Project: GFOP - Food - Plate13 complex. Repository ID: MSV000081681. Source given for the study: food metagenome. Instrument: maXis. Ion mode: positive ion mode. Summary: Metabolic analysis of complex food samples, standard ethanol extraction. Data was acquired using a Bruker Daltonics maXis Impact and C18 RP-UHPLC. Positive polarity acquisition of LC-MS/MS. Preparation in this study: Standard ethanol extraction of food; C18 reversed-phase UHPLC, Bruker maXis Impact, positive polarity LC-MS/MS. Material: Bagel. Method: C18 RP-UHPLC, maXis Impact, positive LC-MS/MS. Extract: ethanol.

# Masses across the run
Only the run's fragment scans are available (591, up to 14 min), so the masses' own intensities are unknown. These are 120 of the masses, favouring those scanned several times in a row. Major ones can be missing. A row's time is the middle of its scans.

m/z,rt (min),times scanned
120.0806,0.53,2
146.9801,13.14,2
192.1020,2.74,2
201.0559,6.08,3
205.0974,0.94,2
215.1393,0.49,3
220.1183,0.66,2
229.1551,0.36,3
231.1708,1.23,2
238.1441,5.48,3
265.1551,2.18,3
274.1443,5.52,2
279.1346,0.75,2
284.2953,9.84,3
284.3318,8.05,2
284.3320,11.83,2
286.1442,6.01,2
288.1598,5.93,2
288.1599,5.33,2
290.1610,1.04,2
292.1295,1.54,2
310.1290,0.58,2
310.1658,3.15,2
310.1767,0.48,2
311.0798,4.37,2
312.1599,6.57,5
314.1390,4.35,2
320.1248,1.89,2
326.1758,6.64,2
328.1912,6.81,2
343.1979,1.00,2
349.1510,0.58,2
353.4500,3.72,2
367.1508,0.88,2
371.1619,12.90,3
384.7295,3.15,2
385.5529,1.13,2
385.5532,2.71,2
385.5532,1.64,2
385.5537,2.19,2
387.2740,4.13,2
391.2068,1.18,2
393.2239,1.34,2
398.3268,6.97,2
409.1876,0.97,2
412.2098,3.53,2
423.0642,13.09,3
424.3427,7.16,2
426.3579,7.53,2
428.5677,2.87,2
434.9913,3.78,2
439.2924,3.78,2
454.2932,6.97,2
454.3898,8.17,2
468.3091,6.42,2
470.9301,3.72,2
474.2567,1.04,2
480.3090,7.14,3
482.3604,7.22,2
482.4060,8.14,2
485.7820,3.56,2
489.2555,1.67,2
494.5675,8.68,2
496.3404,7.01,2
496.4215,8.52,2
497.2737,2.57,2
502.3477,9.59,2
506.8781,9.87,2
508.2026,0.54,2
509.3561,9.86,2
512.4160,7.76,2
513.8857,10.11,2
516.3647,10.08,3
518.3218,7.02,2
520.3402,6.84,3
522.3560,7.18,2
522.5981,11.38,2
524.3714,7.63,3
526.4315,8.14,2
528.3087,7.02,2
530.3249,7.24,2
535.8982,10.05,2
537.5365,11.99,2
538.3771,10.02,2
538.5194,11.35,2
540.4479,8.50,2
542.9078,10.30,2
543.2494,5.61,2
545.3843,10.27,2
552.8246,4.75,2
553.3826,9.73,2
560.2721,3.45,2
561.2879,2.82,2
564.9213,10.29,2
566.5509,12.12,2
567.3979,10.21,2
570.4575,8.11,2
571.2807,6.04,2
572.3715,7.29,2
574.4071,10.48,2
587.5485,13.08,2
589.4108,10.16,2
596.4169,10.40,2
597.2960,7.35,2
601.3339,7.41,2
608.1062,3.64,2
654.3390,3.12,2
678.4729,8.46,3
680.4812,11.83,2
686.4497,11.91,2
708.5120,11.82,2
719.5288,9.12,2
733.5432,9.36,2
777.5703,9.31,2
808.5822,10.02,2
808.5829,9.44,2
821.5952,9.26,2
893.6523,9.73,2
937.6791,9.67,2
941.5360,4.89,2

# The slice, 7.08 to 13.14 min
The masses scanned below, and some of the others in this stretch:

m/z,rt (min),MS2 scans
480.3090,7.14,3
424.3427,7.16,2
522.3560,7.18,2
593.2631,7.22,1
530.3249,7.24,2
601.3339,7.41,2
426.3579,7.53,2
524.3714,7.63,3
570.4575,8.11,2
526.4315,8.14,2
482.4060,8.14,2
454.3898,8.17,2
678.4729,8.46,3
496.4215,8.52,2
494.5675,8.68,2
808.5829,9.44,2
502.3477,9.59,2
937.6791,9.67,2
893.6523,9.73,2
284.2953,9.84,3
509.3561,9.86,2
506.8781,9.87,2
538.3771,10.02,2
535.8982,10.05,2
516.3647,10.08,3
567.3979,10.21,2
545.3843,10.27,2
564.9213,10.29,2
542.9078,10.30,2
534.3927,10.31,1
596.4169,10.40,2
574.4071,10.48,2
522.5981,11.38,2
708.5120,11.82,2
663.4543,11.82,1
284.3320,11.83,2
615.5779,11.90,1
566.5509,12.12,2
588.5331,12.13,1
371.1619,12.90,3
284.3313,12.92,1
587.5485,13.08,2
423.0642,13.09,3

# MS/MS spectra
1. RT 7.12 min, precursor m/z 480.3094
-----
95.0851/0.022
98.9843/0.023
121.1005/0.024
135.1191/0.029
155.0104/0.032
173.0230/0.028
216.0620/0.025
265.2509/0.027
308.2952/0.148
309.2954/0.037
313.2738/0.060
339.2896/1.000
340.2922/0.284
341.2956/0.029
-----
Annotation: Lipid: LPE 18:1 (C23H46NO7P, [M+H]+). The chain is known only by its carbons and double bonds.
Fragment ions: 308.2952 = C20H38NO+ | 313.2738 = C19H37O3+ | 339.2896 = C21H39O3+

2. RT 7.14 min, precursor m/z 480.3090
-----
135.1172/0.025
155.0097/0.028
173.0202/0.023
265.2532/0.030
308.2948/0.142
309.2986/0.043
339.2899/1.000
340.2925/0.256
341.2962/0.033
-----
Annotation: Fragments are those of a lysophosphatidylethanolamine. Mass fits LPE 18:1, C23H46NO7P, as [M+H]+.
Fragment ions: 308.2948 = C20H38NO+ | 339.2899 = C21H39O3+

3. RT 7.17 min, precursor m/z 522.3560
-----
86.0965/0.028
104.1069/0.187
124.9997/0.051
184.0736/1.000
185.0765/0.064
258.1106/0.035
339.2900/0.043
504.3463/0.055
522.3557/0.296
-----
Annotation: Level 3: LPC 18:1 | C26H52NO7P | [M+H]+.
Fragment ions: 104.1069 = C5H14NO+ | 124.9997 = C2H6O4P+ | 184.0736 = C5H15NO4P+ | 339.2900 = C21H39O3+ | 504.3463 = C26H51NO6P+ | 522.3557 = precursor

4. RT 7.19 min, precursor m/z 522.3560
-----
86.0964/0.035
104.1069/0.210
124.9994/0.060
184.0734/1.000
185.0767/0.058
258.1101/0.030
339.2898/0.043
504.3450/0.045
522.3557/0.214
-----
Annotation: LPC 18:1, C26H52NO7P, [M+H]+; lysophosphatidylcholine by its class-specific fragments. Double-bond position and branching are not determined.
Fragment ions: 104.1069 = C5H14NO+ | 124.9994 = C2H6O4P+ | 184.0734 = C5H15NO4P+ | 339.2898 = C21H39O3+ | 504.3450 = C26H51NO6P+ | 522.3557 = precursor

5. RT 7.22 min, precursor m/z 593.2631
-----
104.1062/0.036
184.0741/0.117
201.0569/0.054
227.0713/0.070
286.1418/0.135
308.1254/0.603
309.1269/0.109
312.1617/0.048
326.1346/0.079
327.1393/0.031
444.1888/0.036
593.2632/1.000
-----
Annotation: Tentative composition C34H38N2NaO6+. Estimated probability 0.88.
Fragment ions: 104.1062 = C5H14NO+ | 227.0713 = C15H10NNa+• | 286.1418 = C15H21NNaO3+ | 308.1254 = C17H19NNaO3+ | 593.2632 = precursor

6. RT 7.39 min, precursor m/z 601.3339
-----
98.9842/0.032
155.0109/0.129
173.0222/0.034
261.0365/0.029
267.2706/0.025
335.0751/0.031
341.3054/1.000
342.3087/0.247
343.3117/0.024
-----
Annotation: Likely the lipid LPI 18:0 (C27H53O12P, [M+H]+). Estimated probability 0.78.
Fragment ions: 155.0109 = C3H8O5P+ | 341.3054 = C21H41O3+

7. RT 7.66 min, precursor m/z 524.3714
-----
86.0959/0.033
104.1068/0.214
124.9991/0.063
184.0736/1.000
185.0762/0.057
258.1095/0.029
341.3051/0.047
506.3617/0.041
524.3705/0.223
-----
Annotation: Lipid: LPC 18:0 (C26H54NO7P, [M+H]+).
Fragment ions: 104.1068 = C5H14NO+ | 124.9991 = C2H6O4P+ | 184.0736 = C5H15NO4P+ | 341.3051 = C21H41O3+ | 506.3617 = C26H53NO6P+ | 524.3705 = precursor

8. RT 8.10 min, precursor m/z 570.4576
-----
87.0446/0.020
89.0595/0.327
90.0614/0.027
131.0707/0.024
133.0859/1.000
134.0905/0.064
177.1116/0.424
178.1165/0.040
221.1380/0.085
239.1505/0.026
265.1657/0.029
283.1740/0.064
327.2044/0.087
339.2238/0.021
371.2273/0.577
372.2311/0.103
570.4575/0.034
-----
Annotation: Likely formula C29H60O9 ([M+NH4]+, ion C29H64NO9+). Estimated probability 0.94. Class: Organooxygen compounds.
Chance of each structure for C29H60O9 [M+NH4]+: CCCCCCCCCCCC(C)OCCOCCOCCOCCOCCOCCOCCOCCO, p=26% | CCCCCCCCCCCCCOCCOCCOCCOCCOCCOCCOCCOCCO, p=14% | CCCCCCCCCCC(CC)OCCOCCOCCOCCOCCOCCOCCOCCO (in silico), p=4% | CCCCCCC(CCCCCC)OCCOCCOCCOCCOCCOCCOCCOCCO (in silico), p=3% | not listed, p=53%
Fragment ions: 89.0595 = C4H9O2+ | 133.0859 = C6H13O3+ | 177.1116 = C8H17O4+ | 221.1380 = C10H21O5+ | 283.1740 = C12H27O7+ | 371.2273 = C16H35O9+ | 570.4575 = precursor

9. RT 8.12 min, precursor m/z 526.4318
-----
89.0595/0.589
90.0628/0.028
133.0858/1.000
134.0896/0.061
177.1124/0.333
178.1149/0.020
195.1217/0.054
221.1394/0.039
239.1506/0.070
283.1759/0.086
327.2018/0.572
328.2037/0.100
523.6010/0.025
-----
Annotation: Likely formula C27H56O8 ([M+NH4]+, ion C27H60NO8+). Estimated probability 0.98. Class: Organooxygen compounds.
Chance of each structure for C27H56O8 [M+NH4]+: CCCCCCCCCCCCCOCCOCCOCCOCCOCCOCCOCCO, p=19% | CCCCCCCCCCCC(C)OCCOCCOCCOCCOCCOCCOCCO (in silico), p=10% | not listed, p=71%
Fragment ions: 195.1217 = C8H19O5+ | 283.1759 = C12H27O7+ | 327.2018 = C14H31O8+

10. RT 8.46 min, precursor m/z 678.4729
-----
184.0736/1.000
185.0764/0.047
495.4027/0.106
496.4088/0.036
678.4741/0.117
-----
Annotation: Likely formula C35H68NO9P ([M+H]+, ion C35H69NO9P+). Estimated probability 0.78.
Fragment ions: 184.0736 = C5H15NO4P+ | 495.4027 = C30H55O5+ | 678.4741 = precursor

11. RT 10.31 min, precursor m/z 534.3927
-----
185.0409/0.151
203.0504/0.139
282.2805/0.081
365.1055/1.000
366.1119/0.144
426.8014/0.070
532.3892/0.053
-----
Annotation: Tentative composition C33H53NNaO3+. This ion alone may not settle the call. Some main peaks are unassigned, so the spectrum may be mixed.

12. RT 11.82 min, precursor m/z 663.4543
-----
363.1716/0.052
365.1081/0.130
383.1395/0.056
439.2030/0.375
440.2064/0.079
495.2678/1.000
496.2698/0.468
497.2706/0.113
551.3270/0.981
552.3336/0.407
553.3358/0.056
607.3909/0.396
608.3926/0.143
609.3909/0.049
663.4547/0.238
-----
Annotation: Tris(2,4-di-tert-butylphenyl)phosphate, C42H63O4P, [M+H]+, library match (level 2). SMILES CC(C)(C)c1ccc(OP(=O)(Oc2ccc(C(C)(C)C)cc2C(C)(C)C)Oc2ccc(C(C)(C)C)cc2C(C)(C)C)c(C(C)(C)C)c1.
Fragment ions: 383.1395 = C22H24O4P+ | 439.2030 = C26H32O4P+ | 551.3270 = C34H48O4P+ | 607.3909 = C38H56O4P+ | 663.4547 = precursor

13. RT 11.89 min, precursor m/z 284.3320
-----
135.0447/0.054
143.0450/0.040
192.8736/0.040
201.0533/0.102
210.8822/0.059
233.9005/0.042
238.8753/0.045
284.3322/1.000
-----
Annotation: Tentative composition C19H42N+.

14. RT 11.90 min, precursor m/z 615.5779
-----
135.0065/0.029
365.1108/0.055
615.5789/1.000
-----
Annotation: Tentative composition C38H76N2NaO2+. This ion alone may not settle the call.

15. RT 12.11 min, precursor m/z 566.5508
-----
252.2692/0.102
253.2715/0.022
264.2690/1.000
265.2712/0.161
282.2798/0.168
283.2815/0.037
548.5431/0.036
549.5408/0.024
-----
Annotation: Fragments are those of a ceramide. Mass fits Cer 18:1;O2/18:0, C36H71NO3, as [M+H]+.
Fragment ions: 252.2692 = C17H34N+ | 264.2690 = C18H34N+ | 282.2798 = C18H36NO+

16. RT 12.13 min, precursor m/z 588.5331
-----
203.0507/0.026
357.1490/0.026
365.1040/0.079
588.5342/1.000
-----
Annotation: Appears at about the same time as scan 15, and the two masses fit one molecule, C36H71NO3, as [M+H]+ there and [M+Na]+ here. So this ion is probably C36H71NNaO3+.

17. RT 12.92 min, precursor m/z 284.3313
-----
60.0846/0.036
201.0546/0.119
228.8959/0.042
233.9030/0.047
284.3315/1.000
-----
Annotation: Tentative composition C19H42N+.

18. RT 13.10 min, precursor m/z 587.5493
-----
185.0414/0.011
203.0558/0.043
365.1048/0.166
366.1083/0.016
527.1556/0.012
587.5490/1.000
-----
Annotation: Composition C36H72N2NaO2+; not identified further. This ion alone may not settle the call.

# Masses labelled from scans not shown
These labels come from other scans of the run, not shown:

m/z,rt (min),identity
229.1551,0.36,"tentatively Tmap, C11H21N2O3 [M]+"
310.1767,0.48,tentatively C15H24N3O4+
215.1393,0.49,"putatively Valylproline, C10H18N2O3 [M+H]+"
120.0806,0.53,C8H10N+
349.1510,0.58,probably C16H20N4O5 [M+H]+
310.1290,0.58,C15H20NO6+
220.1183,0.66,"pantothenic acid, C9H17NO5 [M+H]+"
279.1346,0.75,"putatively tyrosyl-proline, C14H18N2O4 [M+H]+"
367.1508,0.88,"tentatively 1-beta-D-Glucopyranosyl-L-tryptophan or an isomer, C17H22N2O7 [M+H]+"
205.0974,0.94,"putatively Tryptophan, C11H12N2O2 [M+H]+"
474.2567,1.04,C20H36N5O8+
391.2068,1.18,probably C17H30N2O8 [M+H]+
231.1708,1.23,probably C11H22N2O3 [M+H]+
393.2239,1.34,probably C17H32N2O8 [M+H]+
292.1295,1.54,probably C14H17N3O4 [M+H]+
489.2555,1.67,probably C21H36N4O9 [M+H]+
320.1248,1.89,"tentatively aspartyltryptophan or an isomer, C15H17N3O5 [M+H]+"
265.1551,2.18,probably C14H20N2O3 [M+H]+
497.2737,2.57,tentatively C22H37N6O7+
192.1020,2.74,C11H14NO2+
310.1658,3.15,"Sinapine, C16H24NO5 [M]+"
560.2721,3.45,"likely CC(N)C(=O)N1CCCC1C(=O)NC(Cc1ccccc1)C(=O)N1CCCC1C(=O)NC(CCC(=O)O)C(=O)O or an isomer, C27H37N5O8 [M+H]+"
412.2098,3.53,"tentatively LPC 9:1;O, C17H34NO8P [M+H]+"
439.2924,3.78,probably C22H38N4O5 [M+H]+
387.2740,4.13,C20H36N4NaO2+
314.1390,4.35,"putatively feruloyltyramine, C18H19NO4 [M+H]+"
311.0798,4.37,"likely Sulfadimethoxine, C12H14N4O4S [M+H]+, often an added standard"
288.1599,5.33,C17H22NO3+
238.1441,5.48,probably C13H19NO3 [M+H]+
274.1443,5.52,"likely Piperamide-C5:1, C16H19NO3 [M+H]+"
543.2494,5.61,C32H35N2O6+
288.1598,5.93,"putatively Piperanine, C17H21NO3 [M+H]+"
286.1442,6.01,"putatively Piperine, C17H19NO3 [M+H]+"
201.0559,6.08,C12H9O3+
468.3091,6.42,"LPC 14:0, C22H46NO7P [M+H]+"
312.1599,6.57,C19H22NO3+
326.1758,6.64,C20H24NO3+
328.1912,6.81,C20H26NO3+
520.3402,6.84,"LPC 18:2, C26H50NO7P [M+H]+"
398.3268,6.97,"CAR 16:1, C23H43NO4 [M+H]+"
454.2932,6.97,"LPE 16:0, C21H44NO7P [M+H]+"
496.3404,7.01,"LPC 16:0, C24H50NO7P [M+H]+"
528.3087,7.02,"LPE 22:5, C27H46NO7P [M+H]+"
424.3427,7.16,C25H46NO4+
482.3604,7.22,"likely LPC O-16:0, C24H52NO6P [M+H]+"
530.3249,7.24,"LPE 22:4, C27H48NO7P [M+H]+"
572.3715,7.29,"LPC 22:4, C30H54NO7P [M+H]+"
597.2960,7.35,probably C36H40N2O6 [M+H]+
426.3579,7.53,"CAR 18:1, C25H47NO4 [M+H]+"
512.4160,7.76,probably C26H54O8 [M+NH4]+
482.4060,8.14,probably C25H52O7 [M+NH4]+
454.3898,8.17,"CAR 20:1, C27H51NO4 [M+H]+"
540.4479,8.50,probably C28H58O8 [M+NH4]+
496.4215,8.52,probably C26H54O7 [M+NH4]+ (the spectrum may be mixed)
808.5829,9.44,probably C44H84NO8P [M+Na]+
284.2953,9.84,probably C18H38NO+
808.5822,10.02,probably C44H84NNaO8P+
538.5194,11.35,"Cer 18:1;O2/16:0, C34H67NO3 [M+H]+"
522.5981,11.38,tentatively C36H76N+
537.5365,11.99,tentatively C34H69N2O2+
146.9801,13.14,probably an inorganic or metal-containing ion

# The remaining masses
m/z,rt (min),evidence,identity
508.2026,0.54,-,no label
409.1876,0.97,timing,probably [2M+H]+ of the molecule that gives 205.0974 (putatively Tryptophan)
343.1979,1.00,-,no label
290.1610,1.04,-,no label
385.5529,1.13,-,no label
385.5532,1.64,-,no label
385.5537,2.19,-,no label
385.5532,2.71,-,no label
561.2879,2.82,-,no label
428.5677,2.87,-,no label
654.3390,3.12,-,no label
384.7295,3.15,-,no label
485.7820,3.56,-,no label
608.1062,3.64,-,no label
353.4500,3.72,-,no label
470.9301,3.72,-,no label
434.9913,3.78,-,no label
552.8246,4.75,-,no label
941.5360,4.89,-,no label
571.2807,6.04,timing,probably [2M+H]+ of the molecule that gives 286.1442 (putatively Piperine)
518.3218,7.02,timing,probably [M+Na]+ of the molecule that gives 496.3404 (LPC 16:0)
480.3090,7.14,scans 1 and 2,"LPE 18:1, C23H46NO7P [M+H]+"
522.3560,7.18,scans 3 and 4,"LPC 18:1, C26H52NO7P [M+H]+"
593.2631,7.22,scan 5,tentatively C34H38N2NaO6+
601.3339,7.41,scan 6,"likely LPI 18:0, C27H53O12P [M+H]+"
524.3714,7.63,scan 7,"LPC 18:0, C26H54NO7P [M+H]+"
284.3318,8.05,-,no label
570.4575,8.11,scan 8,probably C29H60O9 [M+NH4]+
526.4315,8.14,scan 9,probably C27H56O8 [M+NH4]+
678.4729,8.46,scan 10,probably C35H68NO9P [M+H]+
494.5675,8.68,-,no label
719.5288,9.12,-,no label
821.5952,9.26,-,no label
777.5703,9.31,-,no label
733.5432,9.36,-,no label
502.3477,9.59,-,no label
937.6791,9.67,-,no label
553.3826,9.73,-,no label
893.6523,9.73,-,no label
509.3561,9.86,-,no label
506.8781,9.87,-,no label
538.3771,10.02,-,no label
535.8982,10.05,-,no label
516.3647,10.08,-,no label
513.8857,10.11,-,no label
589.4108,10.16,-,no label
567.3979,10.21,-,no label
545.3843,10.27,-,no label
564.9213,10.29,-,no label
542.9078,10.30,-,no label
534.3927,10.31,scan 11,tentatively C33H53NNaO3+ (the spectrum may be mixed)
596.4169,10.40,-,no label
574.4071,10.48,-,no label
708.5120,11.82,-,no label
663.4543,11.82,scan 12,"putatively Tris(2,4-di-tert-butylphenyl)phosphate, C42H63O4P [M+H]+, usually a lab contaminant"
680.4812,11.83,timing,"probably [M+NH4]+ of the molecule that gives 663.4543 (putatively Tris(2,4-di-tert-butylphenyl)phosphate), usually a lab contaminant"
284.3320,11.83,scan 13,tentatively C19H42N+
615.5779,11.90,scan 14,tentatively C38H76N2NaO2+
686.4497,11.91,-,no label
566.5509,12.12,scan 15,"Cer 18:1;O2/18:0, C36H71NO3 [M+H]+"
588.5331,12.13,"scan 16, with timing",probably [M+Na]+ of the molecule that gives 566.5509 (Cer 18:1;O2/18:0)
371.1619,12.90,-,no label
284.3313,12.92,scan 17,tentatively C19H42N+
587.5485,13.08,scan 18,probably C36H72N2NaO2+
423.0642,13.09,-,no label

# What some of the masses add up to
- At 0.94 min, 2 masses probably come from one molecule, putatively Tryptophan (C11H12N2O2): 205.0974 [M+H]+ and 409.1876 [2M+H]+.
- At 6.01 min, 2 masses probably come from one molecule, putatively Piperine (C17H19NO3): 286.1442 [M+H]+ and 571.2807 [2M+H]+.
- At 7.01 min, 2 masses probably come from one molecule, LPC 16:0 (C24H50NO7P): 496.3404 [M+H]+ and 518.3218 [M+Na]+.
- At 11.82 min, 2 masses probably come from one molecule, putatively Tris(2,4-di-tert-butylphenyl)phosphate (C42H63O4P), usually a lab contaminant: 663.4543 [M+H]+ and 680.4812 [M+NH4]+.
- At 12.12 min, 2 masses probably come from one molecule, Cer 18:1;O2/18:0 (C36H71NO3): 566.5509 [M+H]+ and 588.5331 [M+Na]+.